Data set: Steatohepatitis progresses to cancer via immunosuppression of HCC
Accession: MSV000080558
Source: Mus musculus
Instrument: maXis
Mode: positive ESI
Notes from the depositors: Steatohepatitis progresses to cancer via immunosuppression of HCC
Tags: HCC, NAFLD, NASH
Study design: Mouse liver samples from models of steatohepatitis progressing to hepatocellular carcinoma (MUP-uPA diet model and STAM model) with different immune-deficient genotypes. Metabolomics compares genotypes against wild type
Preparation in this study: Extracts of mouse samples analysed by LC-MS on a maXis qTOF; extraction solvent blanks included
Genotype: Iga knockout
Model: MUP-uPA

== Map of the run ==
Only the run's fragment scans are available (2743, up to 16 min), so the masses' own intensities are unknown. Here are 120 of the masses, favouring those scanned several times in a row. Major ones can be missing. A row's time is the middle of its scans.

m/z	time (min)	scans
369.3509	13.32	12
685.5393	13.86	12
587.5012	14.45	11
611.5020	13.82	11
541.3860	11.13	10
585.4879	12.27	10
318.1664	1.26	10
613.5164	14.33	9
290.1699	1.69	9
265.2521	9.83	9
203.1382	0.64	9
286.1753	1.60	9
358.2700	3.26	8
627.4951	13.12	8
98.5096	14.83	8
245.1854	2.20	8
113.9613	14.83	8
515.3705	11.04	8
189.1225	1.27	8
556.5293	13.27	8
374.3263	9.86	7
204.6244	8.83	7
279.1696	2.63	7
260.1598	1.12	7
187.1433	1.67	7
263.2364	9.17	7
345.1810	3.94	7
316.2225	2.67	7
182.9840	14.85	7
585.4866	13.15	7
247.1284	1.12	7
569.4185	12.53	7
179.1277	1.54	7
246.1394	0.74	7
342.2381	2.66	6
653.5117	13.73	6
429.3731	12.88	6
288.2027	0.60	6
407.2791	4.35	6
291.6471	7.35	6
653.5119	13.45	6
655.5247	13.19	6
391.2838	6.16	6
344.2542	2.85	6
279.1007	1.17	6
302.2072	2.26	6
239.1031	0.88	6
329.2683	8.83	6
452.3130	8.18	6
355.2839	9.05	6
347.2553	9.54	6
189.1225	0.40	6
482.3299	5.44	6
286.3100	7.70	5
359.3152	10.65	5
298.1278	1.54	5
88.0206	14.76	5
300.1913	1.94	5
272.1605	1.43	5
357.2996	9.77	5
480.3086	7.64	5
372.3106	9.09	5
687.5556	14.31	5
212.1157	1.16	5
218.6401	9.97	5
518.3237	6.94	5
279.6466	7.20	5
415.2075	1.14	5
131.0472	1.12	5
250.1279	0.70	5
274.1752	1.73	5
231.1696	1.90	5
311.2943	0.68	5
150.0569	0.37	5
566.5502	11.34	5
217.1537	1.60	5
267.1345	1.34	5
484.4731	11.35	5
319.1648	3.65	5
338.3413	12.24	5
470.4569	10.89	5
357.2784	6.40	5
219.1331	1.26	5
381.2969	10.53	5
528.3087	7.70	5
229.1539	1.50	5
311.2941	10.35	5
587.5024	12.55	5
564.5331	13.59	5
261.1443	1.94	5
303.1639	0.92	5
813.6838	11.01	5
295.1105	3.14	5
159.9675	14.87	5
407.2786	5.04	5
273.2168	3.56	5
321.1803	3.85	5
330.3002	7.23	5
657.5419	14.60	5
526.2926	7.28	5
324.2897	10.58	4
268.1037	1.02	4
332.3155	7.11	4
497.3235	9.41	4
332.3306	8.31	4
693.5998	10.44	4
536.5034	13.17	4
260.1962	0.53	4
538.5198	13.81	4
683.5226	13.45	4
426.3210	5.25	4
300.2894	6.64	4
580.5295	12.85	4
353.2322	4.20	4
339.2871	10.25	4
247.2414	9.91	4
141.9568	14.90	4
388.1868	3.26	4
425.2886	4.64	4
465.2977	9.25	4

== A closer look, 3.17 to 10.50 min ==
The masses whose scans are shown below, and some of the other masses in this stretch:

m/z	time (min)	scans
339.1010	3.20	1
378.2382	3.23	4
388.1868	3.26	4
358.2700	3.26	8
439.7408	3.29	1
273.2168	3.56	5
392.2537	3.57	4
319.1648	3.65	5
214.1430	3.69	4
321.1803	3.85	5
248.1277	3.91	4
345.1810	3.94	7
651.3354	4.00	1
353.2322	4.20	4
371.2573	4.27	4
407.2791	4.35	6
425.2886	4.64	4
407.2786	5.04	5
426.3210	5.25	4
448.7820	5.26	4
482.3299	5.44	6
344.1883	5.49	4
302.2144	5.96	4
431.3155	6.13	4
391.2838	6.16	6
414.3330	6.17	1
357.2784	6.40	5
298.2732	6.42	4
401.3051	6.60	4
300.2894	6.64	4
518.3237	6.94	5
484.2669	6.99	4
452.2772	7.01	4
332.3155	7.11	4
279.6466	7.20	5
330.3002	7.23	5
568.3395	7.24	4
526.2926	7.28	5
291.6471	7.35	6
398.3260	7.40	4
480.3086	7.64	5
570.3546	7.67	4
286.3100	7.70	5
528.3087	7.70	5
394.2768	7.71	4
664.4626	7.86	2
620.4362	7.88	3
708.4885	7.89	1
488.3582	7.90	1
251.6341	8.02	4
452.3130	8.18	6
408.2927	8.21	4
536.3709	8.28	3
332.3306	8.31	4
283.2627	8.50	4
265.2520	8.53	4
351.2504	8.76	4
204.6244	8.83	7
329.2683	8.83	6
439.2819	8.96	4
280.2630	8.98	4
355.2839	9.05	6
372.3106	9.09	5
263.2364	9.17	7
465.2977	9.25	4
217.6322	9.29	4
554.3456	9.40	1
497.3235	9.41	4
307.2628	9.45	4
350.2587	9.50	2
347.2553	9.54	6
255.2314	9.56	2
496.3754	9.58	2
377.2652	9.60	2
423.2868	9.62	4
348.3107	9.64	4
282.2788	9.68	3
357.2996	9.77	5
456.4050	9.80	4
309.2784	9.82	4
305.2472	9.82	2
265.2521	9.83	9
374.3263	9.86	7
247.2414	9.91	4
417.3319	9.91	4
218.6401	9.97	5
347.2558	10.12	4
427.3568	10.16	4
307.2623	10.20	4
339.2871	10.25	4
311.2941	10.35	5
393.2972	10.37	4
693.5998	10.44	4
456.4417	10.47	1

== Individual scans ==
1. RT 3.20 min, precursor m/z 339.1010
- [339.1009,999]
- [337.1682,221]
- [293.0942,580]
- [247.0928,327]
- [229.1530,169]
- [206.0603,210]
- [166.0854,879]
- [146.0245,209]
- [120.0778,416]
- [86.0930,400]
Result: Ion C15H19N2O5S+, likely [M+H]+ of C15H18N2O5S; structure open. This scan alone may not settle the call. Estimated probability 0.73.
Assigned peaks: 339.1009: C15H19N2O5S+ (precursor) | 293.0942: C14H17N2O3S+ (loss of CH2O2) | 166.0854: C9H12NO2+

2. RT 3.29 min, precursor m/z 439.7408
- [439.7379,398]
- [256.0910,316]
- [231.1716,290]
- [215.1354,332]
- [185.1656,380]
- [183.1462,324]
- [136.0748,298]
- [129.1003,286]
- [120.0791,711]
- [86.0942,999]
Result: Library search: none. Formula: undetermined.

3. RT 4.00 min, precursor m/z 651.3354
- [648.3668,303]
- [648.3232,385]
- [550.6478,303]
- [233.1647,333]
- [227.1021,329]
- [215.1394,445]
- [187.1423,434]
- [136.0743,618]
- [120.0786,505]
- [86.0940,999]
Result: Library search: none. Formula: undetermined.

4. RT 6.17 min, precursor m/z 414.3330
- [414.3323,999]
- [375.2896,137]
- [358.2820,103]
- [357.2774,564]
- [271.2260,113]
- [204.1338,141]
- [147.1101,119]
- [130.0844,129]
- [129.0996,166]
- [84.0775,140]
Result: Tentative composition C22H44N3O4+. This scan alone may not settle the call.

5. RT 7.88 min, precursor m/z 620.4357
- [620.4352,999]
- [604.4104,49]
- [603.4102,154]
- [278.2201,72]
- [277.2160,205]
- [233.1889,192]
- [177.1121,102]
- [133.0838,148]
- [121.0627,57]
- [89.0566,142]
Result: [M+NH4]+ of C32H58O10; best candidate, uncertain: Igepal CA, CC(C)(C)CC(C)(C)c1ccc(OCCOCCOCCOCCOCCOCCOCCOCCOCCO)cc1. Estimated probability 0.57. Likely class: Benzene and substituted derivatives.
Chance of each structure for C32H58O10 [M+NH4]+: Igepal CA, CC(C)(C)CC(C)(C)c1ccc(OCCOCCOCCOCCOCCOCCOCCOCCOCCO)cc1, p=57% | CCCCCCCCc1ccc(OCCOCCOCCOCCOCCOCCOCCOCCOCCO)cc1, p=13% | not listed, p=30%
Assigned peaks: 620.4352: C32H62NO10+ (precursor) | 603.4102: C32H59O10+ (loss of NH3) | 277.2160: C18H29O2+ | 233.1889: C16H25O+ | 177.1121: C8H17O4+

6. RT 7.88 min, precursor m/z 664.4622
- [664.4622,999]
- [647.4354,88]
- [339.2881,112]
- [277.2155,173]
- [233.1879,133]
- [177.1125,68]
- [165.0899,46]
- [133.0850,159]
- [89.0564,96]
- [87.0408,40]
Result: [M+NH4]+ of C34H62O11; best candidate, uncertain: Oxtoxynol-10, CC(C)(C)CC(C)(C)c1ccc(OCCOCCOCCOCCOCCOCCOCCOCCOCCOCCO)cc1. Estimated probability 0.56. Likely class: Benzene and substituted derivatives.
Chance of each structure for C34H62O11 [M+NH4]+: Oxtoxynol-10, CC(C)(C)CC(C)(C)c1ccc(OCCOCCOCCOCCOCCOCCOCCOCCOCCOCCO)cc1, p=56% | CCCCCCCCc1ccc(OCCOCCOCCOCCOCCOCCOCCOCCOCCOCCO)cc1, p=10% | CCCCCC(C)(C)c1ccc(OCCOCCOCCOCCOCCOCCOCCOCCOCCOCCO)cc1, p=4% | not listed, p=30%
Assigned peaks: 664.4622: C34H66NO11+ (precursor) | 647.4354: C34H63O11+ (loss of NH3) | 339.2881: C21H39O3+ | 277.2155: C18H29O2+ | 233.1879: C16H25O+ | 165.0899: C10H13O2+ | 133.0850: C6H13O3+

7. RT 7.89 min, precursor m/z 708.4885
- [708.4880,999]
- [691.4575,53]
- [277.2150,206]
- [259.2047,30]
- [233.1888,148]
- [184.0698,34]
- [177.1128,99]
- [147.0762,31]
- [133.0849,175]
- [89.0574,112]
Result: Tentative composition C36H70NO12+. Estimated probability 0.90.
Assigned peaks: 708.4880: C36H70NO12+ (precursor) | 691.4575: C36H67O12+ (loss of NH3) | 277.2150: C18H29O2+ | 259.2047: C18H27O+ | 233.1888: C16H25O+ | 177.1128: C11H15NO+• | 133.0849: C6H13O3+

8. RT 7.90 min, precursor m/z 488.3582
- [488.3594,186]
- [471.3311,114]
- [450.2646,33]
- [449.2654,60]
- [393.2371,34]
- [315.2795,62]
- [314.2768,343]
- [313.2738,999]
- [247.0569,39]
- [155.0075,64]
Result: Tentative composition C26H50NO7+. The call may need more than this one scan. Estimated probability 0.60.
Chance of each structure for C26H46O7 [M+NH4]+: CC(C)(C)CC(C)(C)c1ccc(OCCOCCOCCOCCOCCOCCO)cc1, p=38% | not listed, p=62%
Assigned peaks: 488.3594: C26H50NO7+ (precursor) | 471.3311: C26H47O7+ (loss of NH3) | 313.2738: C19H37O3+

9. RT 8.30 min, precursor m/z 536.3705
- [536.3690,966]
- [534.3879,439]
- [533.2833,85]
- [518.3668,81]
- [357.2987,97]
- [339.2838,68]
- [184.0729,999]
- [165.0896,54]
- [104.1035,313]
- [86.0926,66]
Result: Tentatively the lipid LPC 19:1 (C27H54NO7P, [M+H]+). This scan alone may not settle the call. Estimated probability 0.69.
Assigned peaks: 536.3690: C27H55NO7P+ (precursor) | 357.2987: C21H41O4+ | 184.0729: C5H15NO4P+ | 165.0896: C10H13O2+

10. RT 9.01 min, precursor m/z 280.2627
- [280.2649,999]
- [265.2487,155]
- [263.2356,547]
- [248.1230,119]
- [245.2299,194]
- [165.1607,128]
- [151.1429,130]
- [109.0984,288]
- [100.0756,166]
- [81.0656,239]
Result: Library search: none. Formula: undetermined. Mass differences fit NH3 to 263.2356. Fragments with one fitting formula: 100.0756 C5H10NO+.

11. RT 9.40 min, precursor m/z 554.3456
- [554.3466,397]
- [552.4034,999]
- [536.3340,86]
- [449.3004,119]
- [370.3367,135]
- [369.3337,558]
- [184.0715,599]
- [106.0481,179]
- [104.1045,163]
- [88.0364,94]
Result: Tentative composition C26H53NO9P+. This scan alone may not settle the call.

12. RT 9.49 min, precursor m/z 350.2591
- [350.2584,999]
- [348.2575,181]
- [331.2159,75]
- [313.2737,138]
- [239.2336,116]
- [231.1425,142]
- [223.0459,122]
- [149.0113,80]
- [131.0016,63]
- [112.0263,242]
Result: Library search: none. Formula: undetermined.

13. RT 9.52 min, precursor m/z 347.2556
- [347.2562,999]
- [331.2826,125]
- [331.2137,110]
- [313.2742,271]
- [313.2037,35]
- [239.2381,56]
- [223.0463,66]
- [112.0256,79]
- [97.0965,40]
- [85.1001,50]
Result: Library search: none. Formula: undetermined. Fragments with one fitting formula: 85.1001 C6H13+.

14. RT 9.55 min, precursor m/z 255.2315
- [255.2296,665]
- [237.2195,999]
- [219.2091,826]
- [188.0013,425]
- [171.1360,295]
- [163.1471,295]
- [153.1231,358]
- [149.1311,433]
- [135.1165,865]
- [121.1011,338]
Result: Composition C16H31O2+; not identified further. Much of the strong signal is not assigned to this ion.

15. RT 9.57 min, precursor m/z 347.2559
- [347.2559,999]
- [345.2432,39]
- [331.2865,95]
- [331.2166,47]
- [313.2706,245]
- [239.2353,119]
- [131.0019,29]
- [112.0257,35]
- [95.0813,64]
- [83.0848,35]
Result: Tentative composition C22H35O3+. This ion alone may not settle the call.

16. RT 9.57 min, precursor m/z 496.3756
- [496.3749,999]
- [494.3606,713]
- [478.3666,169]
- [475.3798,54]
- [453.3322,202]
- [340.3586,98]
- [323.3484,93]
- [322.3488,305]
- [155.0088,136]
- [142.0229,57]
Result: Tentative composition C25H55NO6P+. This scan alone may not settle the call.

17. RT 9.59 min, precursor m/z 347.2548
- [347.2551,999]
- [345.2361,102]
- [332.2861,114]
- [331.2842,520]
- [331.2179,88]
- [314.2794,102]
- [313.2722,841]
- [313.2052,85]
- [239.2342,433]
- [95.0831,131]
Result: Tentative composition C22H35O3+. This ion alone may not settle the call. Much of the strong signal is not assigned to this ion.

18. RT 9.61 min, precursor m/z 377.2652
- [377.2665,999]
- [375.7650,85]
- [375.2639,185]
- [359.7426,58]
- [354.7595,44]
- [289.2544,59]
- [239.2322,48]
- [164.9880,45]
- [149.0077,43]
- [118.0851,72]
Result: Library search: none. Formula: undetermined. Fragments with one fitting formula: 118.0851 C5H12NO2+.

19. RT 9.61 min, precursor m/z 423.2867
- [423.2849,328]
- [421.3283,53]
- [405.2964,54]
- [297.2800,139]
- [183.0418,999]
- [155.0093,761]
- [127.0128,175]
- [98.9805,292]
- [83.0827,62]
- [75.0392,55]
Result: Tentative composition C21H44O6P+. This scan alone may not settle the call. Estimated probability 0.78.
Assigned peaks: 423.2849: C21H44O6P+ (precursor) | 155.0093: C3H8O5P+

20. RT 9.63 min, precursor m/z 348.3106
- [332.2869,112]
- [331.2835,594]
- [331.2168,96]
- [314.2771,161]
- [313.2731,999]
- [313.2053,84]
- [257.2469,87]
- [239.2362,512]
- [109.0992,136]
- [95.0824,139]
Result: Tentatively the lipid MG 16:0 (C19H38O4, [M+NH4]+). Estimated probability 0.51.
Assigned peaks: 331.2835: C19H39O4+ (loss of NH3) | 313.2731: C19H37O3+ (loss of H2O + NH3) | 257.2469: C16H33O2+ (loss of C3H9NO2) | 239.2362: C16H31O+

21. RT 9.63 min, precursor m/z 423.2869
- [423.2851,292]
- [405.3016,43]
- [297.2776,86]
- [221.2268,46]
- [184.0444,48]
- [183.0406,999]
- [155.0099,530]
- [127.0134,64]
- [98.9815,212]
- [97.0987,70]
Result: Tentative composition C21H44O6P+. This scan alone may not settle the call. Estimated probability 0.78.
Assigned peaks: 423.2851: C21H44O6P+ (precursor) | 297.2776: C19H37O2+ | 183.0406: C5H12O5P+ | 155.0099: C3H8O5P+

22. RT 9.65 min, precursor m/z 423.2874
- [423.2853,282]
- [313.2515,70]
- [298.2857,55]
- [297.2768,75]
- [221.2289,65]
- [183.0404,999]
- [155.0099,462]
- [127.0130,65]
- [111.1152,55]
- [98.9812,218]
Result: Tentative composition C21H44O6P+. This scan alone may not settle the call. Estimated probability 0.77.
Assigned peaks: 423.2853: C21H44O6P+ (precursor) | 297.2768: C19H37O2+ | 183.0404: C5H12O5P+ | 155.0099: C3H8O5P+ | 111.1152: C8H15+

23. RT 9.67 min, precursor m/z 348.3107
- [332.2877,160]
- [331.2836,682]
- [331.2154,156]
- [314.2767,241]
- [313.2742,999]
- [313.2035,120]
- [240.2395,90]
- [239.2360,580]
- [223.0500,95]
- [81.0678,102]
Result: Composition C19H42NO4+; not identified further. This scan alone may not settle the call.

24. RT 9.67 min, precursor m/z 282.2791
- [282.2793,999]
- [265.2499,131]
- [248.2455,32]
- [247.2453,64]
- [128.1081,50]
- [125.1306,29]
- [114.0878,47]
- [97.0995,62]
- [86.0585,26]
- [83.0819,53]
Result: Probably FA 18:1 amide, C18H35NO, as [M+H]+.

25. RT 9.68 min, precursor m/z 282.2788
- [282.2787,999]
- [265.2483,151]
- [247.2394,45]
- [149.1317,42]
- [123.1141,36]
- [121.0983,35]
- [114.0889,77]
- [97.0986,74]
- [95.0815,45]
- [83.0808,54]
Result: Composition C18H36NO+; not identified further. This scan alone may not settle the call.

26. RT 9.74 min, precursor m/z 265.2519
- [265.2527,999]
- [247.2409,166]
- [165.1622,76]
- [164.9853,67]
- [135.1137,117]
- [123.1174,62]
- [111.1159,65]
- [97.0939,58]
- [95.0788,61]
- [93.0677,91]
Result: Composition C18H33O+; not identified further. Possibly formed in the source.

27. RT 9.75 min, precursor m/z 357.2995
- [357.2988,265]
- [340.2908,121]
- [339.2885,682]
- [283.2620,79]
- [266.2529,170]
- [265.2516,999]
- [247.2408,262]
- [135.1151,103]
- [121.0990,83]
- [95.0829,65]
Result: Composition C21H41O4+; not identified further. This scan alone may not settle the call. Estimated probability 0.98.
Assigned peaks: 357.2988: C21H41O4+ (precursor) | 339.2885: C21H39O3+ (loss of H2O) | 283.2620: C18H35O2+ (loss of C3H6O2) | 265.2516: C18H33O+ (loss of C3H8O3) | 247.2408: C18H31+ | 135.1151: C10H15+

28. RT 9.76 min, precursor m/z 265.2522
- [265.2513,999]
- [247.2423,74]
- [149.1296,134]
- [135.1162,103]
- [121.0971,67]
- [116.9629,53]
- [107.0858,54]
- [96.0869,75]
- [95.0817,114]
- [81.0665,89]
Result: Composition C18H33O+; not identified further. This scan alone may not settle the call.

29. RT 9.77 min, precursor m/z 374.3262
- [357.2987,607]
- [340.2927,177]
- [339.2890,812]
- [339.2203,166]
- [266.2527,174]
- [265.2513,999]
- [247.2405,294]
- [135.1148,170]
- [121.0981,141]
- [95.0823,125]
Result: Ion C21H44NO4+, likely [M+NH4]+ of C21H40O4; structure open. This scan alone may not settle the call. Estimated probability 0.79.
Assigned peaks: 357.2987: C21H41O4+ (loss of NH3) | 339.2890: C21H39O3+ (loss of H2O + NH3) | 265.2513: C18H33O+ | 247.2405: C18H31+

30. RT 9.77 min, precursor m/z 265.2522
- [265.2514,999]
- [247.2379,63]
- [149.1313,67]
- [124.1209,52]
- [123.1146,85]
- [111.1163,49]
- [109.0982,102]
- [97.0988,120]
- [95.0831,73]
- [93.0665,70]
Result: Composition C18H33O+; not identified further. Possibly formed in the source.

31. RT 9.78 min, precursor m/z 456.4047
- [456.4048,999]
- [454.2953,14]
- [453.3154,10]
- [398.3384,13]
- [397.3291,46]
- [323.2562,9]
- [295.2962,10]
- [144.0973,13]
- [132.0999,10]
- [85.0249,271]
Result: Composition C27H54NO4+; not identified further. This scan alone may not settle the call.

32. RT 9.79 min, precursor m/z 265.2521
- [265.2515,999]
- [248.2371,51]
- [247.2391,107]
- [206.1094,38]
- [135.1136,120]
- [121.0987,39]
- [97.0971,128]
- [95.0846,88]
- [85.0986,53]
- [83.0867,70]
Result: Composition C18H33O+; not identified further. Possibly formed in the source.

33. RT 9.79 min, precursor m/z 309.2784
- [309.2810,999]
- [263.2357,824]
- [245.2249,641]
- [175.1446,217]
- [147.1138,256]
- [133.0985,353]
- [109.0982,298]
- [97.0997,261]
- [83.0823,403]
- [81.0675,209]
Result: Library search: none. Formula: undetermined. Mass differences fit C2H6O to 263.2357. Fragments with one fitting formula: 97.0997 C7H13+.

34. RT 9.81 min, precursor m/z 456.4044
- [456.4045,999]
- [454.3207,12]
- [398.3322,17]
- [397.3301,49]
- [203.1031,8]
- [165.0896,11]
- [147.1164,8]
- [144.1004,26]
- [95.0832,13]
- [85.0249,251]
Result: Composition C27H54NO4+; not identified further. This scan alone may not settle the call.

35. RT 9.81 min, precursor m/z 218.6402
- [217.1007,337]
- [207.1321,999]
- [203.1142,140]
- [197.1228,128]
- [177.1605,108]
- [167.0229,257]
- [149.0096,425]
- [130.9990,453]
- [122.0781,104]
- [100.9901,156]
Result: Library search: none. Formula: undetermined.

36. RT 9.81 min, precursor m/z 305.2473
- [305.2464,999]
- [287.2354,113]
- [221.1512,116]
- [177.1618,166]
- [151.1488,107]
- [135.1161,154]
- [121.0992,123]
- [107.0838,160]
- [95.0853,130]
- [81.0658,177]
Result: Composition C20H33O2+; not identified further.

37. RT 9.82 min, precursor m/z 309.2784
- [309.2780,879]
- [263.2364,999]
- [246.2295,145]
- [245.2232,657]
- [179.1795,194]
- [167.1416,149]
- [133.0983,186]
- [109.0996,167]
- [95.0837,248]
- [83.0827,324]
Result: Composition C20H37O2+; not identified further. This scan alone may not settle the call.

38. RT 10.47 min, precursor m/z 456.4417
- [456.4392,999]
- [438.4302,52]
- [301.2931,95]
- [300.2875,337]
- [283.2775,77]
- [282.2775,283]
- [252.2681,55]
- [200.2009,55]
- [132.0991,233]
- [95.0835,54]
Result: Tentative composition C28H58NO3+.

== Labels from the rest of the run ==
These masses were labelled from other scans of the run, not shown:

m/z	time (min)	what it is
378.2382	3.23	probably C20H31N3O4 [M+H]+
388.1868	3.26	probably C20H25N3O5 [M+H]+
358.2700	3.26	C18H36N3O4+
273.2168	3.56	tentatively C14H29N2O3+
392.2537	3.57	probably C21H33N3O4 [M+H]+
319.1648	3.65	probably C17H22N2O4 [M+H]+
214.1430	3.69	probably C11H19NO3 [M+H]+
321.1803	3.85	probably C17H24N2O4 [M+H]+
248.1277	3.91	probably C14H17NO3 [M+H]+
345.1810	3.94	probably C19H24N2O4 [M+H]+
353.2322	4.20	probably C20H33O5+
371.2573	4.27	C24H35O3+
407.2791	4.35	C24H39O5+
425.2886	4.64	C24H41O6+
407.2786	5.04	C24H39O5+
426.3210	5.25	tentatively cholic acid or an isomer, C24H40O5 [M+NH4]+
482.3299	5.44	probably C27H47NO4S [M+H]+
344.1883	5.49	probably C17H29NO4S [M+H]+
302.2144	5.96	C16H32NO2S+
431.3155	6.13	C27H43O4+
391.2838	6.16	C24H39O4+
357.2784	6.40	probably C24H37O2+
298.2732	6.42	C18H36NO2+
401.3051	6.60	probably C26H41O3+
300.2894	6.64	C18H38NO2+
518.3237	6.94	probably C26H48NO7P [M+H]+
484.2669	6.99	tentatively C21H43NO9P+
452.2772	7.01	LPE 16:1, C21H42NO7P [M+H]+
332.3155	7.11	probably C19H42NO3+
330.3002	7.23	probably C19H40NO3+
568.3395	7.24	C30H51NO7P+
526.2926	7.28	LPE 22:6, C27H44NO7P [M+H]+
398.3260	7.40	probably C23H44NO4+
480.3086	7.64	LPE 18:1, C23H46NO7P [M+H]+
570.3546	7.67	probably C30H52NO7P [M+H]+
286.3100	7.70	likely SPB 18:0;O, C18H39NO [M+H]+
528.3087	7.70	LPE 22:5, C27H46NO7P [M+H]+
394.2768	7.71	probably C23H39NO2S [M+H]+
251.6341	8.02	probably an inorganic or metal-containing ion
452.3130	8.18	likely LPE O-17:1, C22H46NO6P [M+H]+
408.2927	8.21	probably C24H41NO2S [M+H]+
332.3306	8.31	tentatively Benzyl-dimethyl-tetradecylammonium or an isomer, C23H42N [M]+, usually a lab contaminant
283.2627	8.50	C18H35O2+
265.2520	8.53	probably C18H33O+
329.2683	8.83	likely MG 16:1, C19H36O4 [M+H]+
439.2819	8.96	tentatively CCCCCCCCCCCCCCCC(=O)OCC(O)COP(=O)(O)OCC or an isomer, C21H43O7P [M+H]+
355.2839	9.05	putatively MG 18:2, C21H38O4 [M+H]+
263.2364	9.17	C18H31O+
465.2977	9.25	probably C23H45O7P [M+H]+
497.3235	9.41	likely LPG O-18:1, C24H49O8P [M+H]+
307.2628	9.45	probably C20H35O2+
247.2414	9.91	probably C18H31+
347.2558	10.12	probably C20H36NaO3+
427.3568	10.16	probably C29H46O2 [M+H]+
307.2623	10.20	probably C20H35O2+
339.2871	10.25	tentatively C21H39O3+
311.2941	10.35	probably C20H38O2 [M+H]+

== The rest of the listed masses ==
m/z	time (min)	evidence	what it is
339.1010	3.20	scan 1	probably C15H18N2O5S [M+H]+
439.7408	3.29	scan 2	no label
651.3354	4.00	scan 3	no label
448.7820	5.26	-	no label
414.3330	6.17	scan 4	tentatively C22H44N3O4+
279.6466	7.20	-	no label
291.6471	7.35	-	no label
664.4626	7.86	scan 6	tentatively Oxtoxynol-10, C34H62O11 [M+NH4]+, usually a lab contaminant
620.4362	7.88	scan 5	tentatively Igepal CA, C32H58O10 [M+NH4]+, usually a lab contaminant
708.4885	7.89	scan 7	tentatively C36H70NO12+, in a PEG-type series, so probably a contaminant
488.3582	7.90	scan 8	tentatively C26H50NO7+, in a PEG-type series, so probably a contaminant
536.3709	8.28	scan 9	tentatively LPC 19:1, C27H54NO7P [M+H]+
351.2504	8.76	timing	probably [M+Na]+ of the molecule that gives 329.2683 (likely MG 16:1)
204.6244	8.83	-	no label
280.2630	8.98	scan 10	no label
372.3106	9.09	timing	probably [M+NH4]+ of the molecule that gives 355.2839 (putatively MG 18:2)
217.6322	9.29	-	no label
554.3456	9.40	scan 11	tentatively C26H53NO9P+
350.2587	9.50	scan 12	no label
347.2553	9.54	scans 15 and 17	tentatively C22H35O3+
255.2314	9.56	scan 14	probably C16H31O2+ (the spectrum may be mixed)
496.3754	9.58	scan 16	tentatively C25H55NO6P+
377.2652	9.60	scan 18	no label
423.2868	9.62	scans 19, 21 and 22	tentatively C21H44O6P+
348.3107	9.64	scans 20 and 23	tentatively MG 16:0, C19H38O4 [M+NH4]+
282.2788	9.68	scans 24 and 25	likely FA 18:1 amide, C18H35NO [M+H]+, usually a lab contaminant
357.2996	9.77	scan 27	probably C21H41O4+
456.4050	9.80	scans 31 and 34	probably C27H54NO4+
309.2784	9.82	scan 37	probably C20H37O2+
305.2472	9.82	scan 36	probably C20H33O2+
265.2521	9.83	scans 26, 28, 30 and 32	probably C18H33O+
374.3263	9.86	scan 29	probably C21H40O4 [M+NH4]+
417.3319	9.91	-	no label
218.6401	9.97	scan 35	no label
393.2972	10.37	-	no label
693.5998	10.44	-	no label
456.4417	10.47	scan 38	tentatively C28H58NO3+

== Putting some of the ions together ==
- At 8.83 min, 2 masses probably come from one molecule, likely MG 16:1 (C19H36O4): 329.2683 [M+H]+ and 351.2504 [M+Na]+.
- At 9.05 min, 2 masses probably come from one molecule, putatively MG 18:2 (C21H38O4): 355.2839 [M+H]+ and 372.3106 [M+NH4]+.